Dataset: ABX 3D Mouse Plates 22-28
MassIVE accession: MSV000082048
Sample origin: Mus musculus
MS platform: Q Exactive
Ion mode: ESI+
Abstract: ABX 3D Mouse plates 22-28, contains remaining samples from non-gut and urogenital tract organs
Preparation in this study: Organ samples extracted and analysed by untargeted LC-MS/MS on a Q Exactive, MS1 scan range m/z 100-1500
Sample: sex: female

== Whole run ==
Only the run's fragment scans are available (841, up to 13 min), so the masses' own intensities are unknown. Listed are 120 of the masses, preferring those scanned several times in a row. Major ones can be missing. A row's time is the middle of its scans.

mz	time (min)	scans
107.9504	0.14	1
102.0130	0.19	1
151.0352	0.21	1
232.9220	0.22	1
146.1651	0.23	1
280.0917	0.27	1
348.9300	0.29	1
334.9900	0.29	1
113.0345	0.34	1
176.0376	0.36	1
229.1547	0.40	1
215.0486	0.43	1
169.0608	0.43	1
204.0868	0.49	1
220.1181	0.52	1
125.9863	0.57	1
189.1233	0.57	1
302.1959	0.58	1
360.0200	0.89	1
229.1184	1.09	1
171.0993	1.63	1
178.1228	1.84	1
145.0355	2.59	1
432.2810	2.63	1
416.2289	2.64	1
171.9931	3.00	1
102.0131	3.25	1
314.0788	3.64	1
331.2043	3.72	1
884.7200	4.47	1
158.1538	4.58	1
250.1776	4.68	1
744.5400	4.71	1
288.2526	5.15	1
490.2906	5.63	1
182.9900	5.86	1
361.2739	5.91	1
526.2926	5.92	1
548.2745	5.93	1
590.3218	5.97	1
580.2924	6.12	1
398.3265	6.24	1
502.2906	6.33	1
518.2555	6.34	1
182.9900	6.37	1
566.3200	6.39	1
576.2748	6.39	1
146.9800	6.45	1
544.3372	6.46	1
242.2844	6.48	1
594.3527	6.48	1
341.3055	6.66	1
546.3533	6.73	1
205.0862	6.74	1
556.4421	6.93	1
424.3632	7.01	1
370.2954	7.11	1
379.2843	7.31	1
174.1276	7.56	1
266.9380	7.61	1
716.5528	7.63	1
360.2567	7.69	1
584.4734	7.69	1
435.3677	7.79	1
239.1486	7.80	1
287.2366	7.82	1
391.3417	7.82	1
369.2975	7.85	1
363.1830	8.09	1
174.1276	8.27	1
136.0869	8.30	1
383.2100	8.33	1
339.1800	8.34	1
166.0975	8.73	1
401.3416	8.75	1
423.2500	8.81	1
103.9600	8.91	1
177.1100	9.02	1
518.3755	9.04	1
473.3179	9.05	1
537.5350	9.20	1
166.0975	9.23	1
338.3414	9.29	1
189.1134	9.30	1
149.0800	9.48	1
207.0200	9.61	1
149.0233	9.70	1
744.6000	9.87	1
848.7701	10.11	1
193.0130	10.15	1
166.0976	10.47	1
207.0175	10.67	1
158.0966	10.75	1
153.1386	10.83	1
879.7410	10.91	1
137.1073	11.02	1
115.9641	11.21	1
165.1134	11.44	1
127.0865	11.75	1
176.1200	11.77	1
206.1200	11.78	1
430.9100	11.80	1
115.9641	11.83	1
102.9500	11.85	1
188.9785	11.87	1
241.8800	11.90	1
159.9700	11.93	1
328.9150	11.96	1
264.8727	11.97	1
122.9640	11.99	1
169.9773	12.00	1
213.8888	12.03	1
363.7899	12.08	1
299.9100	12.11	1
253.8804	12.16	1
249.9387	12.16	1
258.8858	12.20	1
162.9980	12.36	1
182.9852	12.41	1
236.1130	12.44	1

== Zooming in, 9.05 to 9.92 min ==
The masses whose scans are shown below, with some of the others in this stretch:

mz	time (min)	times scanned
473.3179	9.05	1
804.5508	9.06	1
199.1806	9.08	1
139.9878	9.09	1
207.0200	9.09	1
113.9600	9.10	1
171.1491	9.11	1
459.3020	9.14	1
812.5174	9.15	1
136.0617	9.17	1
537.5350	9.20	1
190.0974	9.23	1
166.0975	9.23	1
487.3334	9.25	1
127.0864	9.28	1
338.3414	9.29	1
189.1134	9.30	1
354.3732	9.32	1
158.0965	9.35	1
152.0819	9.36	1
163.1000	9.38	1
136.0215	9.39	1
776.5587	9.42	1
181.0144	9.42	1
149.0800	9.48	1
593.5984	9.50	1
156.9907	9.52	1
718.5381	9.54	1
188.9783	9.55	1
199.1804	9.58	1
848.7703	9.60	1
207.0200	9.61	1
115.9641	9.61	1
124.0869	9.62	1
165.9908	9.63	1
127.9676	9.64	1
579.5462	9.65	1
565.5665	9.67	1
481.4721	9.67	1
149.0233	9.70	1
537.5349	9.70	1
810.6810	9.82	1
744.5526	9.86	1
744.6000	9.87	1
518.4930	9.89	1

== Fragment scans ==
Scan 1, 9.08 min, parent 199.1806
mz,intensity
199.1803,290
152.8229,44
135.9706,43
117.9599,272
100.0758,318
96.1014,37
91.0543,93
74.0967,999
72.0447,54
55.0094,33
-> Likely formula C11H22N2O ([M+H]+, ion C11H23N2O+).
Structure candidates for C11H22N2O [M+H]+, most likely first: 3-cyclohexyl-1,1-diethylurea, CCN(CC)C(=O)NC1CCCCC1: 38%; none of these: 62%
Peak formulas, by exact mass: 72.0447 = C3H6NO+; 74.0967 = C4H12N+; 91.0543 = C7H7+; 100.0758 = C5H10NO+ (loss of C6H13N); 199.1803 = C11H23N2O+ precursor

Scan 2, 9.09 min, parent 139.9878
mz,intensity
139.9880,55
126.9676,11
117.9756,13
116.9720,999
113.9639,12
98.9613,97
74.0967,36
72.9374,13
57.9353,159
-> Probably not a sample metabolite as such: nickel adduct ion, NiC4H6N2+.

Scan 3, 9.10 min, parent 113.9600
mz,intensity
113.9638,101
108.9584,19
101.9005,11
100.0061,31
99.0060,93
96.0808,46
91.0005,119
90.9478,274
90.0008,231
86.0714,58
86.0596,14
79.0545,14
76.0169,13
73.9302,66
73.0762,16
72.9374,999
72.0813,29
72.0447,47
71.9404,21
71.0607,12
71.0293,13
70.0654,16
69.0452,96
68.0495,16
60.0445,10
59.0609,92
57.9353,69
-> Reads as inorganic or metal-containing ion. A better scan would help confirm this.

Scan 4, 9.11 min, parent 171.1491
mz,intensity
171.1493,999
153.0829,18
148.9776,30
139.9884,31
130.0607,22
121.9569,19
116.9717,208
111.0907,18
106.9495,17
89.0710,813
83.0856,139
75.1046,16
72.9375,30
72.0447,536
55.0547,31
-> Tentatively 3-Cyclohexyl-1,1-dimethylurea, CN(C)C(=O)NC1CCCCC1 (C9H18N2O, [M+H]+).
Structure candidates for C9H18N2O [M+H]+, most likely first: 3-Cyclohexyl-1,1-dimethylurea, CN(C)C(=O)NC1CCCCC1: 58%; none of these: 42%
Peak formulas, by exact mass: 72.0447 = C3H6NO+ (loss of C6H13N); 83.0856 = C6H11+ (loss of C3H8N2O); 89.0710 = C3H9N2O+ (loss of C6H10); 171.1493 = C9H19N2O+ precursor

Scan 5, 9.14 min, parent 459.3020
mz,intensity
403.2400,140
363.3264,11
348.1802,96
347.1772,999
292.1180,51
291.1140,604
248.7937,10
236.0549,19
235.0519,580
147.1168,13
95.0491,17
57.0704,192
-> Likely formula C28H43O3P ([M+H]+, ion C28H44O3P+). Likely class: Benzene and substituted derivatives.
Structure candidates for C28H43O3P [M+H]+, most likely first: bis(2,4-ditert-butylphenyl) hydrogen phosphite, CC(C)(C)c1ccc(OP(O)Oc2ccc(C(C)(C)C)cc2C(C)(C)C)c(C(C)(C)C)c1: 49%; bis(3,5-ditert-butylphenyl) hydrogen phosphite, CC(C)(C)c1cc(OP(O)Oc2cc(C(C)(C)C)cc(C(C)(C)C)c2)cc(C(C)(C)C)c1: 3%; bis(3,4-ditert-butylphenyl) hydrogen phosphite, CC(C)(C)c1ccc(OP(O)Oc2ccc(C(C)(C)C)c(C(C)(C)C)c2)cc1C(C)(C)C: 3%; none of these: 45%
Peak formulas, by exact mass: 57.0704 = C4H9+; 235.0519 = C12H12O3P+; 291.1140 = C16H20O3P+; 347.1772 = C20H28O3P+; 403.2400 = C24H36O3P+ (loss of C4H8)

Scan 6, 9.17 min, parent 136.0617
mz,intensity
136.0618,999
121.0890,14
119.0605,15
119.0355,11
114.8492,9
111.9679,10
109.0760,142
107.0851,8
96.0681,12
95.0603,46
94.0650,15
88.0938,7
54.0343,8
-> Ion formula C5H6N5+; adduct and structure open.

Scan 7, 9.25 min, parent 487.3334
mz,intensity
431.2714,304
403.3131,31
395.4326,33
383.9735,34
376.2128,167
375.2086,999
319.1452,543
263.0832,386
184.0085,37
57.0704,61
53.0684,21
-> Likely formula C30H47O3P ([M+H]+, ion C30H48O3P+). Likely class: Benzene and substituted derivatives.
Structure candidates for C30H47O3P [M+H]+, most likely first: CCP(=O)(Oc1ccc(C(C)(C)C)cc1C(C)(C)C)Oc1ccc(C(C)(C)C)cc1C(C)(C)C (in silico): 8%; bis(2,4-ditert-butyl-6-methylphenyl) hydrogen phosphite, Cc1cc(C(C)(C)C)cc(C(C)(C)C)c1OP(O)Oc1c(C)cc(C(C)(C)C)cc1C(C)(C)C: 6%; bis(2,4-ditert-butylphenyl) ethyl phosphite, CCOP(Oc1ccc(C(C)(C)C)cc1C(C)(C)C)Oc1ccc(C(C)(C)C)cc1C(C)(C)C: 4%; bis(2,6-ditert-butyl-4-methylphenyl) hydrogen phosphite, Cc1cc(C(C)(C)C)c(OP(O)Oc2c(C(C)(C)C)cc(C)cc2C(C)(C)C)c(C(C)(C)C)c1: 4%; none of these: 78%
Peak formulas, by exact mass: 57.0704 = C4H9+; 263.0832 = C14H16O3P+; 319.1452 = C18H24O3P+; 375.2086 = C22H32O3P+; 431.2714 = C26H40O3P+ (loss of C4H8)

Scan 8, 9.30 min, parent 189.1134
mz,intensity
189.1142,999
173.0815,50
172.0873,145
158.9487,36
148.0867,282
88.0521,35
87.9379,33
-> Ion formula C10H13N4+; adduct and structure open.
Peak formulas, by exact mass: 148.0867 = C8H10N3+ (loss of C2H3N); 172.0873 = C10H10N3+ (loss of NH3); 173.0815 = C9H9N4+ (loss of CH4); 189.1142 = C10H13N4+ precursor

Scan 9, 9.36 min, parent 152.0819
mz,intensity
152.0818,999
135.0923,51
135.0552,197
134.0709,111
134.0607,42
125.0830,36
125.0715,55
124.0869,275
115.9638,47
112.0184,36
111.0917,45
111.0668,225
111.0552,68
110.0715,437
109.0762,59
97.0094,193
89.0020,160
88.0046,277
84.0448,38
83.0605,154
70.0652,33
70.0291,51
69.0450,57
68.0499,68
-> Ion formula C7H10N3O+; adduct and structure open.
Peak formulas, by exact mass: 68.0499 = C4H6N+ (loss of C3H4N2O); 69.0450 = C3H5N2+ (loss of C4H5NO); 70.0291 = C3H4NO+ (loss of C4H6N2); 70.0652 = C4H8N+ (loss of C3H2N2O); 83.0605 = C4H7N2+ (loss of C3H3NO); 84.0448 = C4H6NO+ (loss of C3H4N2); 109.0762 = C6H9N2+ (loss of HNCO); 110.0715 = C5H8N3+ (loss of C2H2O); 111.0552 = C5H7N2O+ (loss of C2H3N); 124.0869 = C6H10N3+ (loss of CO); 125.0715 = C6H9N2O+ (loss of HCN); 134.0709 = C7H8N3+ (loss of H2O); 135.0552 = C7H7N2O+ (loss of NH3); 152.0818 = C7H10N3O+ precursor

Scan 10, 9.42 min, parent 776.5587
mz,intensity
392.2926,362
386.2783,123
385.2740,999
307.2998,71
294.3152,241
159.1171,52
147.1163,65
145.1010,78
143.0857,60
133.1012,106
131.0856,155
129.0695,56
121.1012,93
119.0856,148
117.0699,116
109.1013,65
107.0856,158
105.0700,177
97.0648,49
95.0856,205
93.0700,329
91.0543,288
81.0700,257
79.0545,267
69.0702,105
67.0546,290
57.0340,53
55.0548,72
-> Ion formula C45H79NO7P+; adduct and structure open.
Peak formulas, by exact mass: 55.0548 = C4H7+; 57.0340 = C3H5O+; 67.0546 = C5H7+; 69.0702 = C5H9+; 79.0545 = C6H7+; 81.0700 = C6H9+; 91.0543 = C7H7+; 93.0700 = C7H9+; 95.0856 = C7H11+; 97.0648 = C6H9O+; 105.0700 = C8H9+; 107.0856 = C8H11+; 109.1013 = C8H13+; 117.0699 = C9H9+; 119.0856 = C9H11+; 121.1012 = C9H13+; 129.0695 = C10H9+; 131.0856 = C10H11+; 133.1012 = C10H13+; 143.0857 = C11H11+; 145.1010 = C11H13+; 147.1163 = C11H15+; 159.1171 = C12H15+; 294.3152 = C20H40N+; 307.2998 = C21H39O+; 385.2740 = C25H37O3+; 392.2926 = C20H43NO4P+

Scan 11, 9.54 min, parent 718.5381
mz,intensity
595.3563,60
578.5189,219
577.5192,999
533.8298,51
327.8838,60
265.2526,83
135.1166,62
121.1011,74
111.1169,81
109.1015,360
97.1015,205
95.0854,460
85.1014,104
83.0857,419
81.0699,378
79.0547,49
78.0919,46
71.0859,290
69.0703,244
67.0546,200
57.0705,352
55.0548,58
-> [M+H]+ of PE 34:1, C39H76NO8P (rule-based lipid annotation).
Peak formulas, by exact mass: 55.0548 = C4H7+; 57.0705 = C4H9+; 67.0546 = C5H7+; 69.0703 = C5H9+; 71.0859 = C5H11+; 79.0547 = C6H7+; 81.0699 = C6H9+; 83.0857 = C6H11+; 85.1014 = C6H13+; 95.0854 = C7H11+; 97.1015 = C7H13+; 109.1015 = C8H13+; 111.1169 = C8H15+; 121.1011 = C9H13+; 135.1166 = C10H15+; 265.2526 = C18H33O+; 577.5192 = C37H69O4+

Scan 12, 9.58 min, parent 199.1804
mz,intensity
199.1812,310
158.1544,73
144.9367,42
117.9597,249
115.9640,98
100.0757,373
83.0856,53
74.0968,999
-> Likely formula C11H22N2O ([M+H]+, ion C11H23N2O+).
Structure candidates for C11H22N2O [M+H]+, most likely first: 3-cyclohexyl-1,1-diethylurea, CCN(CC)C(=O)NC1CCCCC1: 35%; none of these: 65%
Peak formulas, by exact mass: 74.0968 = C4H12N+; 83.0856 = C6H11+; 100.0757 = C5H10NO+ (loss of C6H13N); 158.1544 = C9H20NO+ (loss of C2H3N); 199.1812 = C11H23N2O+ precursor

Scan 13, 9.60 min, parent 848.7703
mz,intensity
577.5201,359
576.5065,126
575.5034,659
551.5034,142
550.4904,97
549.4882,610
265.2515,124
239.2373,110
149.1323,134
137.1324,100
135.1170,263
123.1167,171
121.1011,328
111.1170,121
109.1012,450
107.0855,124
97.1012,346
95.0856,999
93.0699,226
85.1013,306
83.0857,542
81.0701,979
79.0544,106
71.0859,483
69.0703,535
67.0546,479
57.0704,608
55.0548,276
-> triacylglycerol; TG 50:2; C53H98O6; [M+NH4]+.
Peak formulas, by exact mass: 55.0548 = C4H7+; 57.0704 = C4H9+; 67.0546 = C5H7+; 69.0703 = C5H9+; 71.0859 = C5H11+; 79.0544 = C6H7+; 81.0701 = C6H9+; 83.0857 = C6H11+; 85.1013 = C6H13+; 93.0699 = C7H9+; 95.0856 = C7H11+; 97.1012 = C7H13+; 107.0855 = C8H11+; 109.1012 = C8H13+; 111.1170 = C8H15+; 121.1011 = C9H13+; 123.1167 = C9H15+; 135.1170 = C10H15+; 137.1324 = C10H17+; 149.1323 = C11H17+; 239.2373 = C16H31O+; 549.4882 = C35H65O4+; 551.5034 = C35H67O4+; 575.5034 = C37H67O4+; 577.5201 = C37H69O4+

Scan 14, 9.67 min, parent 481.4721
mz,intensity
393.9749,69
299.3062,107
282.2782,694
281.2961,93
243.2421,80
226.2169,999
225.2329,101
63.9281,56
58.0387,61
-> Likely formula C30H60N2O2 ([M+H]+, ion C30H61N2O2+).
Structure candidates for C30H60N2O2 [M+H]+, most likely first: CCCCCCCCCCCCCCCC(=O)NCCNC(=O)CCCCCCCCCCC (in silico): 18%; none of these: 82%
Peak formulas, by exact mass: 225.2329 = C14H29N2+; 226.2169 = C14H28NO+; 281.2961 = C18H37N2+; 299.3062 = C18H39N2O+

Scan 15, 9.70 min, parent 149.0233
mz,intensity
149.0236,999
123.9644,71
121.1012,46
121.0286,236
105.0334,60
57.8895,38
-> Ion formula C8H5O3+; adduct and structure open.
Peak formulas, by exact mass: 105.0334 = C7H5O+ (loss of CO2); 121.0286 = C7H5O2+ (loss of CO); 149.0236 = C8H5O3+ precursor

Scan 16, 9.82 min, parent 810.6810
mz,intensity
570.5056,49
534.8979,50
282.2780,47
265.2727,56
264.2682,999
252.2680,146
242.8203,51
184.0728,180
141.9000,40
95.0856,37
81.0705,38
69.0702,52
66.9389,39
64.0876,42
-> HexCer 18:1;O2/24:1, C48H91NO8, [M+H]+; hexosylceramide by its class-specific fragments.
Peak formulas, by exact mass: 69.0702 = C5H9+; 252.2680 = C17H34N+; 264.2682 = C18H34N+

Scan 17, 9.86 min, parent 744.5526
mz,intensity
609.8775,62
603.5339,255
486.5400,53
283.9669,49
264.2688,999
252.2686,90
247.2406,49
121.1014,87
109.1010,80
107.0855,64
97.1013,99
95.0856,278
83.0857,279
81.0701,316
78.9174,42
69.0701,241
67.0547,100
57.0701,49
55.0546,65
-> Likely formula C41H78NO8P ([M+H]+, ion C41H79NO8P+).
Peak formulas, by exact mass: 55.0546 = C4H7+; 57.0701 = C4H9+; 67.0547 = C5H7+; 69.0701 = C5H9+; 81.0701 = C6H9+; 83.0857 = C6H11+; 95.0856 = C7H11+; 97.1013 = C7H13+; 107.0855 = C8H11+; 109.1010 = C8H13+; 121.1014 = C9H13+; 252.2686 = C17H34N+; 264.2688 = C18H34N+; 603.5339 = C39H71O4+

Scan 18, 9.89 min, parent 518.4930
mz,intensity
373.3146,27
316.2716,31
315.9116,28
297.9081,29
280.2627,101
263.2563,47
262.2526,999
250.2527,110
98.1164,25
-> Likely formula C34H65NO3 ([M+H-H2O]+, ion C34H64NO2+).
Peak formulas, by exact mass: 250.2527 = C17H32N+; 262.2526 = C18H32N+; 280.2627 = C18H34NO+

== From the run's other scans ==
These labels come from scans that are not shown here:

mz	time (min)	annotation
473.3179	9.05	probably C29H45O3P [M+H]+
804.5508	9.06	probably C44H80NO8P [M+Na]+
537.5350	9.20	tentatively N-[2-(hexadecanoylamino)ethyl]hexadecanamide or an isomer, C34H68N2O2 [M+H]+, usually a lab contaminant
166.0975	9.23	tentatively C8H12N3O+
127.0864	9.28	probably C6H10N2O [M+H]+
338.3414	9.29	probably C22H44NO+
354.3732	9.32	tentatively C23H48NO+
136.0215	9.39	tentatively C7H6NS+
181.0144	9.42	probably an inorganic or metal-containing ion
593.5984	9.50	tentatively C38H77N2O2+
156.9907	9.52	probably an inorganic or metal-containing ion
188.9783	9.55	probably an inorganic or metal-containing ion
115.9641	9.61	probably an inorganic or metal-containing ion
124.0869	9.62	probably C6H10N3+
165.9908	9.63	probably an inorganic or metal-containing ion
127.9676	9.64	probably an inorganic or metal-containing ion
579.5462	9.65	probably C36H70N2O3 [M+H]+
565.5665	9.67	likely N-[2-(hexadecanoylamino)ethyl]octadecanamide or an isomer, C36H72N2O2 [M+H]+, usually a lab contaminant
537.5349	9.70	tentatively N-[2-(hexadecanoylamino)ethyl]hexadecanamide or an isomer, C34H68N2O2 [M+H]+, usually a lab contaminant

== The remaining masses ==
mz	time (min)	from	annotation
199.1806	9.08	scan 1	probably C11H22N2O [M+H]+
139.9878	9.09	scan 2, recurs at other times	probably a nickel adduct ion (perhaps background, or a peak's tail)
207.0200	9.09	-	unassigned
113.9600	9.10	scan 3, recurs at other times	probably an inorganic or metal-containing ion (perhaps background, or a peak's tail)
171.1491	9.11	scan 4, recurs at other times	tentatively 3-Cyclohexyl-1,1-dimethylurea, C9H18N2O [M+H]+ (perhaps background, or a peak's tail)
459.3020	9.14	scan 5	probably C28H43O3P [M+H]+
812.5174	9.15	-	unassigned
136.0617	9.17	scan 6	probably C5H6N5+
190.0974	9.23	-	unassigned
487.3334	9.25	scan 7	probably C30H47O3P [M+H]+
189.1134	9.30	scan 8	C10H13N4+
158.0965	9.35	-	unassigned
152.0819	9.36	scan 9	C7H10N3O+
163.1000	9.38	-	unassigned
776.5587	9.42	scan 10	C45H79NO7P+
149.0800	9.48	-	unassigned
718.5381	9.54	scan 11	PE 34:1, C39H76NO8P [M+H]+
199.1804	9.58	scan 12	probably C11H22N2O [M+H]+
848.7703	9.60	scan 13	TG 50:2, C53H98O6 [M+NH4]+
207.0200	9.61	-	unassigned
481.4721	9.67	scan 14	probably C30H60N2O2 [M+H]+
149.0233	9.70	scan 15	C8H5O3+
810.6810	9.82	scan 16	HexCer 18:1;O2/24:1, C48H91NO8 [M+H]+
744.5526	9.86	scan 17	probably C41H78NO8P [M+H]+
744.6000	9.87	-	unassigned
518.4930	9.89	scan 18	probably C34H65NO3 [M+H-H2O]+